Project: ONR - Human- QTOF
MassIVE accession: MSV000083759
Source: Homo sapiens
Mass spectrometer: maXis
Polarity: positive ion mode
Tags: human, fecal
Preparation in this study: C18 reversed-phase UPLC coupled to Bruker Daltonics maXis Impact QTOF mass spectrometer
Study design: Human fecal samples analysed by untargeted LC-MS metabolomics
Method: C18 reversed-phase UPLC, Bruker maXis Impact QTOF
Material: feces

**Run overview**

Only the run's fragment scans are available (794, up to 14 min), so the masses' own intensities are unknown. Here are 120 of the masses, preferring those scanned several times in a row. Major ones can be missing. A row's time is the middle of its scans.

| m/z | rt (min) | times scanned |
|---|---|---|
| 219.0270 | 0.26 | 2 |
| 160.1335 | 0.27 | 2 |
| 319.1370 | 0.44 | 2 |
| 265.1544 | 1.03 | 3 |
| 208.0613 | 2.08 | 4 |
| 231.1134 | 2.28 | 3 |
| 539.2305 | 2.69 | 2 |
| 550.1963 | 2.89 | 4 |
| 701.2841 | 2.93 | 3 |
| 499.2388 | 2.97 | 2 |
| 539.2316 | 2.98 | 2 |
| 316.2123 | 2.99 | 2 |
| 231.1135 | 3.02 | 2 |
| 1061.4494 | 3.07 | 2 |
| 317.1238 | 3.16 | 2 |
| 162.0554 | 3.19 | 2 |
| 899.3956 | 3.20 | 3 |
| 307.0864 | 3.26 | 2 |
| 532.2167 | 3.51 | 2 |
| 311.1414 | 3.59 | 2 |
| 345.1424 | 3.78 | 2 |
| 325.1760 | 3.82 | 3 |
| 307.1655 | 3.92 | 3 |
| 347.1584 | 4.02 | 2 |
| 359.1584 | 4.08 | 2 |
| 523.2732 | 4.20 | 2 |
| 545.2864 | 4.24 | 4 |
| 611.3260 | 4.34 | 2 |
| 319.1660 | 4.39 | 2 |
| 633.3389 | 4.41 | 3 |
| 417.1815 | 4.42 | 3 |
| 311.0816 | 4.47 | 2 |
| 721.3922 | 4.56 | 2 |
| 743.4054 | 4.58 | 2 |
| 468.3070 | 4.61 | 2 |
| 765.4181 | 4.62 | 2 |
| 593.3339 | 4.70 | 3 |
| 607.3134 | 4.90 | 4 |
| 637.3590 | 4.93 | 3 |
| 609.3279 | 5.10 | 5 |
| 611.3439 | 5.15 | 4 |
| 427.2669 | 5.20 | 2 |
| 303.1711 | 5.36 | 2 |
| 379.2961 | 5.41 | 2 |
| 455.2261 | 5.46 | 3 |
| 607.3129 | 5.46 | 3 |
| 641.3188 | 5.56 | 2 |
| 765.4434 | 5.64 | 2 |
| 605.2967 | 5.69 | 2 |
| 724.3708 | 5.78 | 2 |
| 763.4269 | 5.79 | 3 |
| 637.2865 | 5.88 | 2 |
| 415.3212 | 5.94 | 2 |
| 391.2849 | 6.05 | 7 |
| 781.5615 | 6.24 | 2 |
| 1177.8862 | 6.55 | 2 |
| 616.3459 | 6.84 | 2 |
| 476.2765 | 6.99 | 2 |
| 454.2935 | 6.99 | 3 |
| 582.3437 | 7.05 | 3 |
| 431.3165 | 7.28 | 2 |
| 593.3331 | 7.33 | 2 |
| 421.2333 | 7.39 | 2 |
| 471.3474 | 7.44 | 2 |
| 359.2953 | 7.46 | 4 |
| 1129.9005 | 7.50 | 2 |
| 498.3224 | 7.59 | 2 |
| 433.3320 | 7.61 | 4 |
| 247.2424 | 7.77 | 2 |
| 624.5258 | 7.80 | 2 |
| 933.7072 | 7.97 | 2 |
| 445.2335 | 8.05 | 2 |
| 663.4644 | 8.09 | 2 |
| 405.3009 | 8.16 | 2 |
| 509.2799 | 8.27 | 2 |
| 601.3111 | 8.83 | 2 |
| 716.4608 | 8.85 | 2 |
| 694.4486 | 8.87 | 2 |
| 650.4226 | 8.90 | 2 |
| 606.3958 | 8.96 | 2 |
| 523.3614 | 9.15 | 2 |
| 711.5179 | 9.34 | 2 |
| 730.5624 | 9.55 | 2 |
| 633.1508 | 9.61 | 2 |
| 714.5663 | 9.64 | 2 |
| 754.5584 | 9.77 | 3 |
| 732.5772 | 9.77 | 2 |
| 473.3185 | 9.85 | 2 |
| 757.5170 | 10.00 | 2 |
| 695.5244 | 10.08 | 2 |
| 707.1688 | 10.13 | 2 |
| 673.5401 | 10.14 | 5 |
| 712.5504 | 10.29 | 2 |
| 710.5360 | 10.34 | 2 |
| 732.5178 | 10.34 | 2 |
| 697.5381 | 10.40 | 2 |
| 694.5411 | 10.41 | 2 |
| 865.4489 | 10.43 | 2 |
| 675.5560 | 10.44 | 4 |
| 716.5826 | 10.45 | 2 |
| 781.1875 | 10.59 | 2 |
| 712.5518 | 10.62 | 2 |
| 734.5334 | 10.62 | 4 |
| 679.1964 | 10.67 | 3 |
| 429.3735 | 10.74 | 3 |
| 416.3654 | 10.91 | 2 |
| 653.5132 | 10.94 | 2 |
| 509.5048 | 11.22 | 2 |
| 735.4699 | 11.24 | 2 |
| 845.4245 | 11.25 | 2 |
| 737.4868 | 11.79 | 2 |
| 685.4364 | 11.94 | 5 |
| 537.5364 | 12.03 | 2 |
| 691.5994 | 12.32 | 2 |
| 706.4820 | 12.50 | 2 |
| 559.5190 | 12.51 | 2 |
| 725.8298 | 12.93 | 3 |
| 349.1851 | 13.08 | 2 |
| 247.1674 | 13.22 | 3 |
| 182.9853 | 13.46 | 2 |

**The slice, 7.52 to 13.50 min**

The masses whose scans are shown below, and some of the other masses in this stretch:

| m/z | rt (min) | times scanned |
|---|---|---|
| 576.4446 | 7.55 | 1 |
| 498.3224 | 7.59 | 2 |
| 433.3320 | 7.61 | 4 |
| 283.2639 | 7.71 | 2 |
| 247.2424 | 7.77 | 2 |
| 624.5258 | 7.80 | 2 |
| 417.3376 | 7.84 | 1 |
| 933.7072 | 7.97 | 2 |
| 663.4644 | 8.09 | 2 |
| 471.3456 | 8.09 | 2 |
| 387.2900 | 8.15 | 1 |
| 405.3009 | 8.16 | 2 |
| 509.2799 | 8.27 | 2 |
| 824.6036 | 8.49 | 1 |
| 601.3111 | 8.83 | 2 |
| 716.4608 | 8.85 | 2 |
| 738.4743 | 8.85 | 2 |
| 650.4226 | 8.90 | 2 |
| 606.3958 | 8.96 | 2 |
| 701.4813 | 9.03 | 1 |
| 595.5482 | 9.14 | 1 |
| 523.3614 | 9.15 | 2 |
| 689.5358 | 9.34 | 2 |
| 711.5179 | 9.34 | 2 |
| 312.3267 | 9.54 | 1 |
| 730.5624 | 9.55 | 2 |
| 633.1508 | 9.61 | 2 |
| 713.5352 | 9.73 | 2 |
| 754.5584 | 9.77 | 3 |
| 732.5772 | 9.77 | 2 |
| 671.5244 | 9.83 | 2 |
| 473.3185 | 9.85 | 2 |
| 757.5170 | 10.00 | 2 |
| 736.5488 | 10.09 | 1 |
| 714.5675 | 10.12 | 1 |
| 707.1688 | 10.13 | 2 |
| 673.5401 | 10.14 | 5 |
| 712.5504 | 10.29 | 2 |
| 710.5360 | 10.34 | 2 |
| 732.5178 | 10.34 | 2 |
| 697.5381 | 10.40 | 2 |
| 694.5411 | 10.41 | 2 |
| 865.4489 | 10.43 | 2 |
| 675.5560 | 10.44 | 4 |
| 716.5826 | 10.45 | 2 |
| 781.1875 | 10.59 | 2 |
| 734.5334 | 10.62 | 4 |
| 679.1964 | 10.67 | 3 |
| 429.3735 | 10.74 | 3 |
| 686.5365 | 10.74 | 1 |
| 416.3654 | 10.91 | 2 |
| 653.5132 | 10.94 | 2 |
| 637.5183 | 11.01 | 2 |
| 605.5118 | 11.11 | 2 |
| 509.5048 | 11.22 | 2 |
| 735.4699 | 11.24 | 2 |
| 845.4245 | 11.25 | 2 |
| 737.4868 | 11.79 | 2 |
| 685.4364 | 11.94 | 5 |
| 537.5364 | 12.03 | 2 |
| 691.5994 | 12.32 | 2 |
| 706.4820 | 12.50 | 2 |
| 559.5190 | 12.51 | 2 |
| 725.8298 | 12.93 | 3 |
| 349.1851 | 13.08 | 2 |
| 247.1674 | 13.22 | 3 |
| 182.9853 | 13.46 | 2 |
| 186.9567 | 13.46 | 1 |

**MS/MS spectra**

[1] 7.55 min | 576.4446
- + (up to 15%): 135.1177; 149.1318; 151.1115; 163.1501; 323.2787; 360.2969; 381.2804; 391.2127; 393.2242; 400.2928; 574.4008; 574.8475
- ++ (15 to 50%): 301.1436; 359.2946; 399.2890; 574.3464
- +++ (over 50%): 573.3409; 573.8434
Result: Small ions: 135.1177 C10H15+.

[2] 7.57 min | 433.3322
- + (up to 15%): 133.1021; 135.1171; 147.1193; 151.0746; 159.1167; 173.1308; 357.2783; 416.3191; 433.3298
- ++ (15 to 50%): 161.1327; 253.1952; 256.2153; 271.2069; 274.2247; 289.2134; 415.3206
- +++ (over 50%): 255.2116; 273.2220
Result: C27H45O4+; most likely C27H44O4 as [M+H]+. No structure assigned. Confidence 0.94.
Peak assignments:
- 133.1021 C10H13+
- 135.1171 C10H15+
- 159.1167 C12H15+
- 161.1327 C12H17+
- 255.2116 C19H27+
- 271.2069 C19H27O+
- 273.2220 C19H29O+
- 415.3206 C27H43O3+
- 433.3298 precursor

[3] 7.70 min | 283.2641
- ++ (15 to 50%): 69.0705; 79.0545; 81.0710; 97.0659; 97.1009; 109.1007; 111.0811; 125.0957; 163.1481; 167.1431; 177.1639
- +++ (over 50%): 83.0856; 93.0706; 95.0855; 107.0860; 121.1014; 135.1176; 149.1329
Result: C18H35O2+; most likely C18H34O2 as [M+H]+. No structure assigned. Confidence 0.86. Likely class: Fatty Acyls.
Peak assignments:
- 69.0705 C5H9+
- 79.0545 C6H7+
- 81.0710 C6H9+
- 83.0856 C6H11+
- 93.0706 C7H9+
- 95.0855 C7H11+
- 97.0659 C6H9O+
- 97.1009 C7H13+
- 107.0860 C8H11+
- 109.1007 C8H13+
- 111.0811 C7H11O+
- 121.1014 C9H13+
- 125.0957 C8H13O+
- 135.1176 C10H15+
- 149.1329 C11H17+
- 167.1431 C11H19O+

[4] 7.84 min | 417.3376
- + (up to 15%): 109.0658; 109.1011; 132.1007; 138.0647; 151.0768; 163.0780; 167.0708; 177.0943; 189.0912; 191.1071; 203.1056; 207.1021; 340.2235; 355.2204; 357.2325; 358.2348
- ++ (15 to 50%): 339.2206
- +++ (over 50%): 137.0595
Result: C27H45O3+; most likely C27H44O3 as [M+H]+. No structure assigned. Confidence 0.70.
Peak assignments:
- 109.0658 C7H9O+
- 109.1011 C8H13+
- 137.0595 C8H9O2+
- 151.0768 C9H11O2+
- 167.0708 C9H11O3+
- 189.0912 C12H13O2+
- 191.1071 C12H15O2+
- 207.1021 C12H15O3+
Possible structures for C27H44O3 [M+H]+ (probability):
- CCCCCCCCC=CCCCCCCCC(=O)CCc1ccc(O)c(OC)c1 (in silico) 19%
- not listed 81%

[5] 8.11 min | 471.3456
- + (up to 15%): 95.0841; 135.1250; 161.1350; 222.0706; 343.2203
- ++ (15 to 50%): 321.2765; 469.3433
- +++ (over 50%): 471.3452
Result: Best ion formula, uncertain: C28H48NaO4+.

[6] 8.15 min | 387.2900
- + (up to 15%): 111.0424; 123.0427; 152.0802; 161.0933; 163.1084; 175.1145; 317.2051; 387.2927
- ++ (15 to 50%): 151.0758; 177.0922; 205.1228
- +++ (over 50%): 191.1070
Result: Best ion formula, uncertain: C25H39O3+. Confidence 0.89.
Peak assignments:
- 151.0758 C9H11O2+
- 177.0922 C11H13O2+
- 191.1070 C12H15O2+
- 205.1228 C13H17O2+
- 387.2927 precursor
Possible structures (probability):
- 11'-Carboxy-gamma-chromanol, Cc1c(O)cc2c(c1C)OC(C)(CCCC(C)CCCC(C)CCC(=O)O)CC2 as [M+H-H2O]+ 25%
- CC(=O)C(C)CCCC(C)=CCCC1(C)CCc2c(C)c(O)c(C)c(C)c2O1 as [M+H]+ 6%
- not listed 69%

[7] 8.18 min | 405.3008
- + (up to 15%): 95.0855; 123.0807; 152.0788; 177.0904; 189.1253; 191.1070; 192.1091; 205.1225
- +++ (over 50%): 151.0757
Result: Likely 11'-Carboxy-gamma-chromanol, Cc1c(O)cc2c(c1C)OC(C)(CCCC(C)CCCC(C)CCC(=O)O)CC2 or a close isomer (C25H40O4, [M+H]+). Confidence 0.71. Likely class: Prenol lipids.
Peak assignments:
- 123.0807 C8H11O+
- 151.0757 C9H11O2+
- 191.1070 C12H15O2+

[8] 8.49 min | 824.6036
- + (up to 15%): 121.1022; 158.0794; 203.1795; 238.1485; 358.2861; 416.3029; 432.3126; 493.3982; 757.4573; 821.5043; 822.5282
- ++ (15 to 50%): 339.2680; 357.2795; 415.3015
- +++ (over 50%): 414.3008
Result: C50H82NO8+; most likely C50H81NO8 as [M+H]+. No structure assigned. Confidence 0.71. Likely class: Steroids and steroid derivatives.
Peak assignments:
- 121.1022 C9H13+
- 203.1795 C15H23+
- 357.2795 C24H37O2+
- 414.3008 C26H40NO3+
- 432.3126 C26H42NO4+

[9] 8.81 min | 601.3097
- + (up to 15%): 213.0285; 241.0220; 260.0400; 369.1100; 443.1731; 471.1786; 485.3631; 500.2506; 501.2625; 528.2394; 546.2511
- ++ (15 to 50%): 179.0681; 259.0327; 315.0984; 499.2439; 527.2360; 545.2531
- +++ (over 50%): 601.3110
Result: C28H51NaO10P+; most likely C28H51O10P as [M+Na]+. No structure assigned. Confidence 0.82.
Peak assignments:
- 179.0681 C8H12NaO3+
- 213.0285 C7H11NaO4P+
- 315.0984 C12H21NaO6P+
- 369.1100 C15H23NaO7P+
- 471.1786 C20H33NaO9P+
- 499.2439 C23H41NaO8P+
- 501.2625 C25H42O8P+
- 601.3110 precursor

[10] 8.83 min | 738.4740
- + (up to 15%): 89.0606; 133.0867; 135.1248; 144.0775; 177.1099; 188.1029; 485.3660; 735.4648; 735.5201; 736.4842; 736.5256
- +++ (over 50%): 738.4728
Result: Small ions: 144.0775 C5H10N3O2+, 133.0867 C6H13O3+, 89.0606 C4H9O2+.

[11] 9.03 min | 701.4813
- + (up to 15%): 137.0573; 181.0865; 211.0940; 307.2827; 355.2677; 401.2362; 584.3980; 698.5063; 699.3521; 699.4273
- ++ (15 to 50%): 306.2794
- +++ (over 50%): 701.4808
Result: No annotation.

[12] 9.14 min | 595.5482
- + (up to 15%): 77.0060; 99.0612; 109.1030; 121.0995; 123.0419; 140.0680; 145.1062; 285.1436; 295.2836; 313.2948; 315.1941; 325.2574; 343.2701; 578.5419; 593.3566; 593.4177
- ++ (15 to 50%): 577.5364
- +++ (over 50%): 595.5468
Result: Unknown.

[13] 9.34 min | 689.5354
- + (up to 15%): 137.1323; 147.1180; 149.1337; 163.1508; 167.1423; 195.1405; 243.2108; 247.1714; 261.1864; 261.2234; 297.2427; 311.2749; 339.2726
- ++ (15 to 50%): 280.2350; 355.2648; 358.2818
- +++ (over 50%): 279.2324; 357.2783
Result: Not annotated.

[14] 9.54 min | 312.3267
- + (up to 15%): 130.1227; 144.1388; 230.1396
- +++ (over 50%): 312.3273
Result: C20H42NO+; most likely C20H41NO as [M+H]+. No structure assigned. Confidence 0.74.
Peak assignments:
- 130.1227 C7H16NO+
- 144.1388 C8H18NO+
- 312.3273 precursor
Possible structures for C20H41NO [M+H]+ (probability):
- Icosanamide, CCCCCCCCCCCCCCCCCCCC(N)=O 11%
- N-tridecylheptanamide, CCCCCCCCCCCCCNC(=O)CCCCCC 7%
- 4-methyl-N-tridecylhexanamide, CCCCCCCCCCCCCNC(=O)CCC(C)CC 6%
- N,N-dimethyloctadecanamide, CCCCCCCCCCCCCCCCCC(=O)N(C)C 4%
- N-octadecylacetamide, CCCCCCCCCCCCCCCCCCNC(C)=O 4%
- not listed 68%

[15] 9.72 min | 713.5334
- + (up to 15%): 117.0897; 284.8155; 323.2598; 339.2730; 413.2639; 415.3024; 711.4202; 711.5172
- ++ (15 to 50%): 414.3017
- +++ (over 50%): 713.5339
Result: Best ion formula, uncertain: C42H74NaO7+. This ion alone may not settle the call.

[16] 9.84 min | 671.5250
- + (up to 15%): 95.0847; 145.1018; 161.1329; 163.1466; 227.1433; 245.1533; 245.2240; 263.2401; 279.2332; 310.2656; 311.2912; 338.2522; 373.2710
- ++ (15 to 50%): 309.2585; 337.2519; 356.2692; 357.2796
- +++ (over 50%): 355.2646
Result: Likely cholic acid-C18:2, CCCCCC=CCC=CCCCCCCCC(=O)OC1CCC2(C)C(C1)CC(O)C1C2CC(O)C2(C)C(C(C)CCC(=O)O)CCC12 or a close isomer (C42H70O6, [M+H]+). Confidence 0.82. Likely class: Steroids and steroid derivatives.
Peak assignments:
- 145.1018 C11H13+
- 161.1329 C12H17+
- 227.1433 C16H19O+
- 279.2332 C18H31O2+
- 309.2585 C23H33+
- 355.2646 C24H35O2+
- 357.2796 C24H37O2+
Possible structures for C42H70O6 [M+H]+ (probability):
- cholic acid-C18:2, CCCCCC=CCC=CCCCCCCCC(=O)OC1CCC2(C)C(C1)CC(O)C1C2CC(O)C2(C)C(C(C)CCC(=O)O)CCC12 17%
- CCCCCCC(O)CC=CCCCCCCCC(=O)OC1CCC2(C)C(CCC3C2CC(=O)C2(C)C(C(C)CCC(=O)O)CCC32)C1 (in silico) 4%
- not listed 79%

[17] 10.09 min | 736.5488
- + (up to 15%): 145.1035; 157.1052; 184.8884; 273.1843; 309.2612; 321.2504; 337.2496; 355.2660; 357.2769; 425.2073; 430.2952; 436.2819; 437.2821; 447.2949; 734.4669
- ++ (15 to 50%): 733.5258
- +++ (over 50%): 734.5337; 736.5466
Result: Ion formula C44H75NNaO6+; adduct and structure open. This ion alone may not settle the call.

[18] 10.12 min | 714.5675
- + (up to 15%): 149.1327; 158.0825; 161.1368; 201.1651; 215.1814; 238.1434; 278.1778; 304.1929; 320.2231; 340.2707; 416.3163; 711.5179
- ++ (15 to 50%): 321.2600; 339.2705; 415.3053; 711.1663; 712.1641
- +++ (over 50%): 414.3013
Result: C44H76NO6+; most likely C44H75NO6 as [M+H]+. No structure assigned. Confidence 0.87.
Peak assignments:
- 149.1327 C11H17+
- 158.0825 C7H12NO3+
- 201.1651 C15H21+
- 320.2231 C19H30NO3+
- 339.2705 C24H35O+
- 414.3013 C26H40NO3+
- 416.3163 C26H42NO3+
Possible structures for C44H75NO6 [M+H]+ (probability):
- CCCCCCCCC=CCCCCCCCC(=O)OC1CCC2(C)C(CCC3C2CC(O)C2(C)C(C(C)CCC(=O)NCC(=O)O)CCC32)C1 (in silico) 14%
- not listed 86%

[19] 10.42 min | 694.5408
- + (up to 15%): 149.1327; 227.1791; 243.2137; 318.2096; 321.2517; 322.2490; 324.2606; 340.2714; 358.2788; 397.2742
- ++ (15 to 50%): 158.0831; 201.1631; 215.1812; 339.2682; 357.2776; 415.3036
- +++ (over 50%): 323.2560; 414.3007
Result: Best ion formula, uncertain: C44H72NO5+. This scan alone may not settle the call.

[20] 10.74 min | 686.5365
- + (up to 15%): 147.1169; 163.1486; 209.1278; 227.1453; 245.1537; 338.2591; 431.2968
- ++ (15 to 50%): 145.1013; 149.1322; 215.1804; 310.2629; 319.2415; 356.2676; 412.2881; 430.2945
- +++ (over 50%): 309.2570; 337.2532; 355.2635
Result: Ion formula C42H72NO6+; adduct and structure open.

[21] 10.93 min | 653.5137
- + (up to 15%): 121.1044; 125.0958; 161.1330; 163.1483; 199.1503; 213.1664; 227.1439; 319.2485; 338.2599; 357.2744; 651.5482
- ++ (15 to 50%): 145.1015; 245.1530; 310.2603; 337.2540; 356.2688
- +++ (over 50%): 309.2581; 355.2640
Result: C42H69O5+; most likely C42H68O5 as [M+H]+. No structure assigned. Confidence 0.89. Likely class: Steroids and steroid derivatives.
Peak assignments:
- 125.0958 C8H13O+
- 145.1015 C11H13+
- 161.1330 C12H17+
- 163.1483 C12H19+
- 227.1439 C16H19O+
- 309.2581 C23H33+
- 319.2485 C17H35O5+
- 337.2540 C24H33O+
- 355.2640 C24H35O2+
Possible structures for C42H68O5 [M+H]+ (probability):
- CCCCCC=CCC=CCCCCCCCC(=O)OC1CCC2(C)C(CCC3C2CC(=O)C2(C)C(C(C)CCC(=O)O)CCC32)C1 (in silico) 21%
- not listed 79%

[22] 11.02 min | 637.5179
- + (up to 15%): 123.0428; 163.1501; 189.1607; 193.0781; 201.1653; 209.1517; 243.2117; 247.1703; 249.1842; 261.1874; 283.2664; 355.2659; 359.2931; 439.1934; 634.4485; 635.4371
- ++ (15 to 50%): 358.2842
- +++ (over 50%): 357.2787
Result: Best ion formula, uncertain: C40H70NaO4+. Confidence 0.54.
Peak assignments:
- 123.0428 C5H8NaO2+
- 201.1653 C15H21+
- 209.1517 C11H22NaO2+
- 243.2117 C18H27+
- 247.1703 C16H23O2+
- 249.1842 C14H26NaO2+
- 359.2931 C22H40NaO2+

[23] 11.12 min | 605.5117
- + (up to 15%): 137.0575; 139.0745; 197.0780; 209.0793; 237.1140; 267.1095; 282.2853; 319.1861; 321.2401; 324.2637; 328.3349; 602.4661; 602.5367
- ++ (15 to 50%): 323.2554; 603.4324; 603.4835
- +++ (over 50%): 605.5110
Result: Ion formula C36H70NaO5+; adduct and structure open. This ion alone may not settle the call.

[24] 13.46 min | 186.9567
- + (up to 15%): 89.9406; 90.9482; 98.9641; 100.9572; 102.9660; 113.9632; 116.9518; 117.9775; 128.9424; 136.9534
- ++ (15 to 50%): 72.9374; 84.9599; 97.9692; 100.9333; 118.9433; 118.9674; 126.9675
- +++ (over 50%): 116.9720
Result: Reads as inorganic or metal-containing ion. Confidence 0.80.

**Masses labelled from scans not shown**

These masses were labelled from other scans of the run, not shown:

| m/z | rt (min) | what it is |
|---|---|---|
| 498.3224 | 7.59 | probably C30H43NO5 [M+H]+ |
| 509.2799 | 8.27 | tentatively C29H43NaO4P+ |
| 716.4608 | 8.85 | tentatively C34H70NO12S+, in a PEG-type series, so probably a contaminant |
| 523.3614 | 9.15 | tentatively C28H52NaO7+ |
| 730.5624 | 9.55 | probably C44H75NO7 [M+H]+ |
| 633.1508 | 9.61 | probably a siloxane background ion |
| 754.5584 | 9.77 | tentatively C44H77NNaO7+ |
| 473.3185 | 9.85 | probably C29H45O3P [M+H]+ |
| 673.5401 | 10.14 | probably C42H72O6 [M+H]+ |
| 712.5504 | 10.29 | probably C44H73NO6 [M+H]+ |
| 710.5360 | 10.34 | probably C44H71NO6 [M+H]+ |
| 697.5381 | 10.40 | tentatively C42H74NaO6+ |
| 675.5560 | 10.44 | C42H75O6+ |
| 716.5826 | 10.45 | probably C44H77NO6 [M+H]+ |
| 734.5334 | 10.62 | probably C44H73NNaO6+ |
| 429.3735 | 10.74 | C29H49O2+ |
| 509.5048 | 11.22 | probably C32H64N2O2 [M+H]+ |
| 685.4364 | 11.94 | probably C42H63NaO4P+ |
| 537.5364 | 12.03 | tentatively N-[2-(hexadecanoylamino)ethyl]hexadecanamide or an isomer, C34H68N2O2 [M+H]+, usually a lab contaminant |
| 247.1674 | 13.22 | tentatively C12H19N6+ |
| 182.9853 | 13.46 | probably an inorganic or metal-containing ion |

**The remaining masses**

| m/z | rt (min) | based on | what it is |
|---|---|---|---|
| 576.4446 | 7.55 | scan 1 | unknown |
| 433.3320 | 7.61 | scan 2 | probably C27H44O4 [M+H]+ |
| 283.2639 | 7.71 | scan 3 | probably C18H34O2 [M+H]+ |
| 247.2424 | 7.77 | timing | probably [M+H-2H2O]+ of the molecule that gives 283.2639 (C18H34O2) |
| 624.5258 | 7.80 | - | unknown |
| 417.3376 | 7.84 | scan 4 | probably C27H44O3 [M+H]+ |
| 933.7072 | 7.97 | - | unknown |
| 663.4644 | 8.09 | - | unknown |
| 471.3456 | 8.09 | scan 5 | tentatively C28H48NaO4+ |
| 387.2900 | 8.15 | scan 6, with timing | probably [M+H-H2O]+ of the molecule that gives 405.3009 (likely 11'-Carboxy-gamma-chromanol or an isomer) |
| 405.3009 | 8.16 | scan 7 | likely 11'-Carboxy-gamma-chromanol or an isomer, C25H40O4 [M+H]+ |
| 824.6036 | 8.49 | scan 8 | probably C50H81NO8 [M+H]+ |
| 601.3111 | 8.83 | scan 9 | probably C28H51O10P [M+Na]+ |
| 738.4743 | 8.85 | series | likely a PEG-type polymer or detergent, one of a series 44.026 Da apart in neutral mass |
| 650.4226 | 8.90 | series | likely a PEG-type polymer or detergent, one of a series 44.026 Da apart in neutral mass |
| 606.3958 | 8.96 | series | likely a PEG-type polymer or detergent, one of a series 44.026 Da apart in neutral mass |
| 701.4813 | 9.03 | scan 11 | unknown |
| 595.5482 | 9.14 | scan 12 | unknown |
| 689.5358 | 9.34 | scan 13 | unknown |
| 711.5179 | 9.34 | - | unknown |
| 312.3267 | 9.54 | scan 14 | probably C20H41NO [M+H]+ |
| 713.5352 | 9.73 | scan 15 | tentatively C42H74NaO7+ |
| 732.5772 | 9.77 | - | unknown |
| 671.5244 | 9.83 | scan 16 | likely cholic acid-C18:2 or an isomer, C42H70O6 [M+H]+ |
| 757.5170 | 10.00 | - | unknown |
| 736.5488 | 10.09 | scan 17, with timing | probably [M+Na]+ of the molecule that gives 714.5675 (C44H75NO6) |
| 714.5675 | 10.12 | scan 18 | probably C44H75NO6 [M+H]+ |
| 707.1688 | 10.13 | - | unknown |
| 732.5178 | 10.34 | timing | probably [M+Na]+ of the molecule that gives 710.5360 (C44H71NO6) |
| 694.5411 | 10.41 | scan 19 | tentatively C44H72NO5+ |
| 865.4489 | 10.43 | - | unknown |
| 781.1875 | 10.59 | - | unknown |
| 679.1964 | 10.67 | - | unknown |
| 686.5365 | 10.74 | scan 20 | probably C42H72NO6+ |
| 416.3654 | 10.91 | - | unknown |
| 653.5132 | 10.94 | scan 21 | probably C42H68O5 [M+H]+ |
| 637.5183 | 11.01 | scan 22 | tentatively C40H70NaO4+ |
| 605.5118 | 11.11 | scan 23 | probably C36H70NaO5+ |
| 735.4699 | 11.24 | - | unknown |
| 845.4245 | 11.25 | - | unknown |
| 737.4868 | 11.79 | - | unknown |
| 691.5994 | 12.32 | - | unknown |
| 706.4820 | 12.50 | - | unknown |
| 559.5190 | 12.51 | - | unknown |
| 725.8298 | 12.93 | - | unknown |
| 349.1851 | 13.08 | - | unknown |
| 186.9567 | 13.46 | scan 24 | probably an inorganic or metal-containing ion |

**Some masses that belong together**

- At 7.71 min, 2 masses probably come from one molecule, C18H34O2: 283.2639 [M+H]+ and 247.2424 [M+H-2H2O]+.
- At 8.16 min, 2 masses probably come from one molecule, likely 11'-Carboxy-gamma-chromanol or an isomer (C25H40O4): 405.3009 [M+H]+ and 387.2900 [M+H-H2O]+.
- At 10.12 min, 2 masses probably come from one molecule, C44H75NO6: 714.5675 [M+H]+ and 736.5488 [M+Na]+.
- At 10.34 min, 2 masses probably come from one molecule, C44H71NO6: 710.5360 [M+H]+ and 732.5178 [M+Na]+.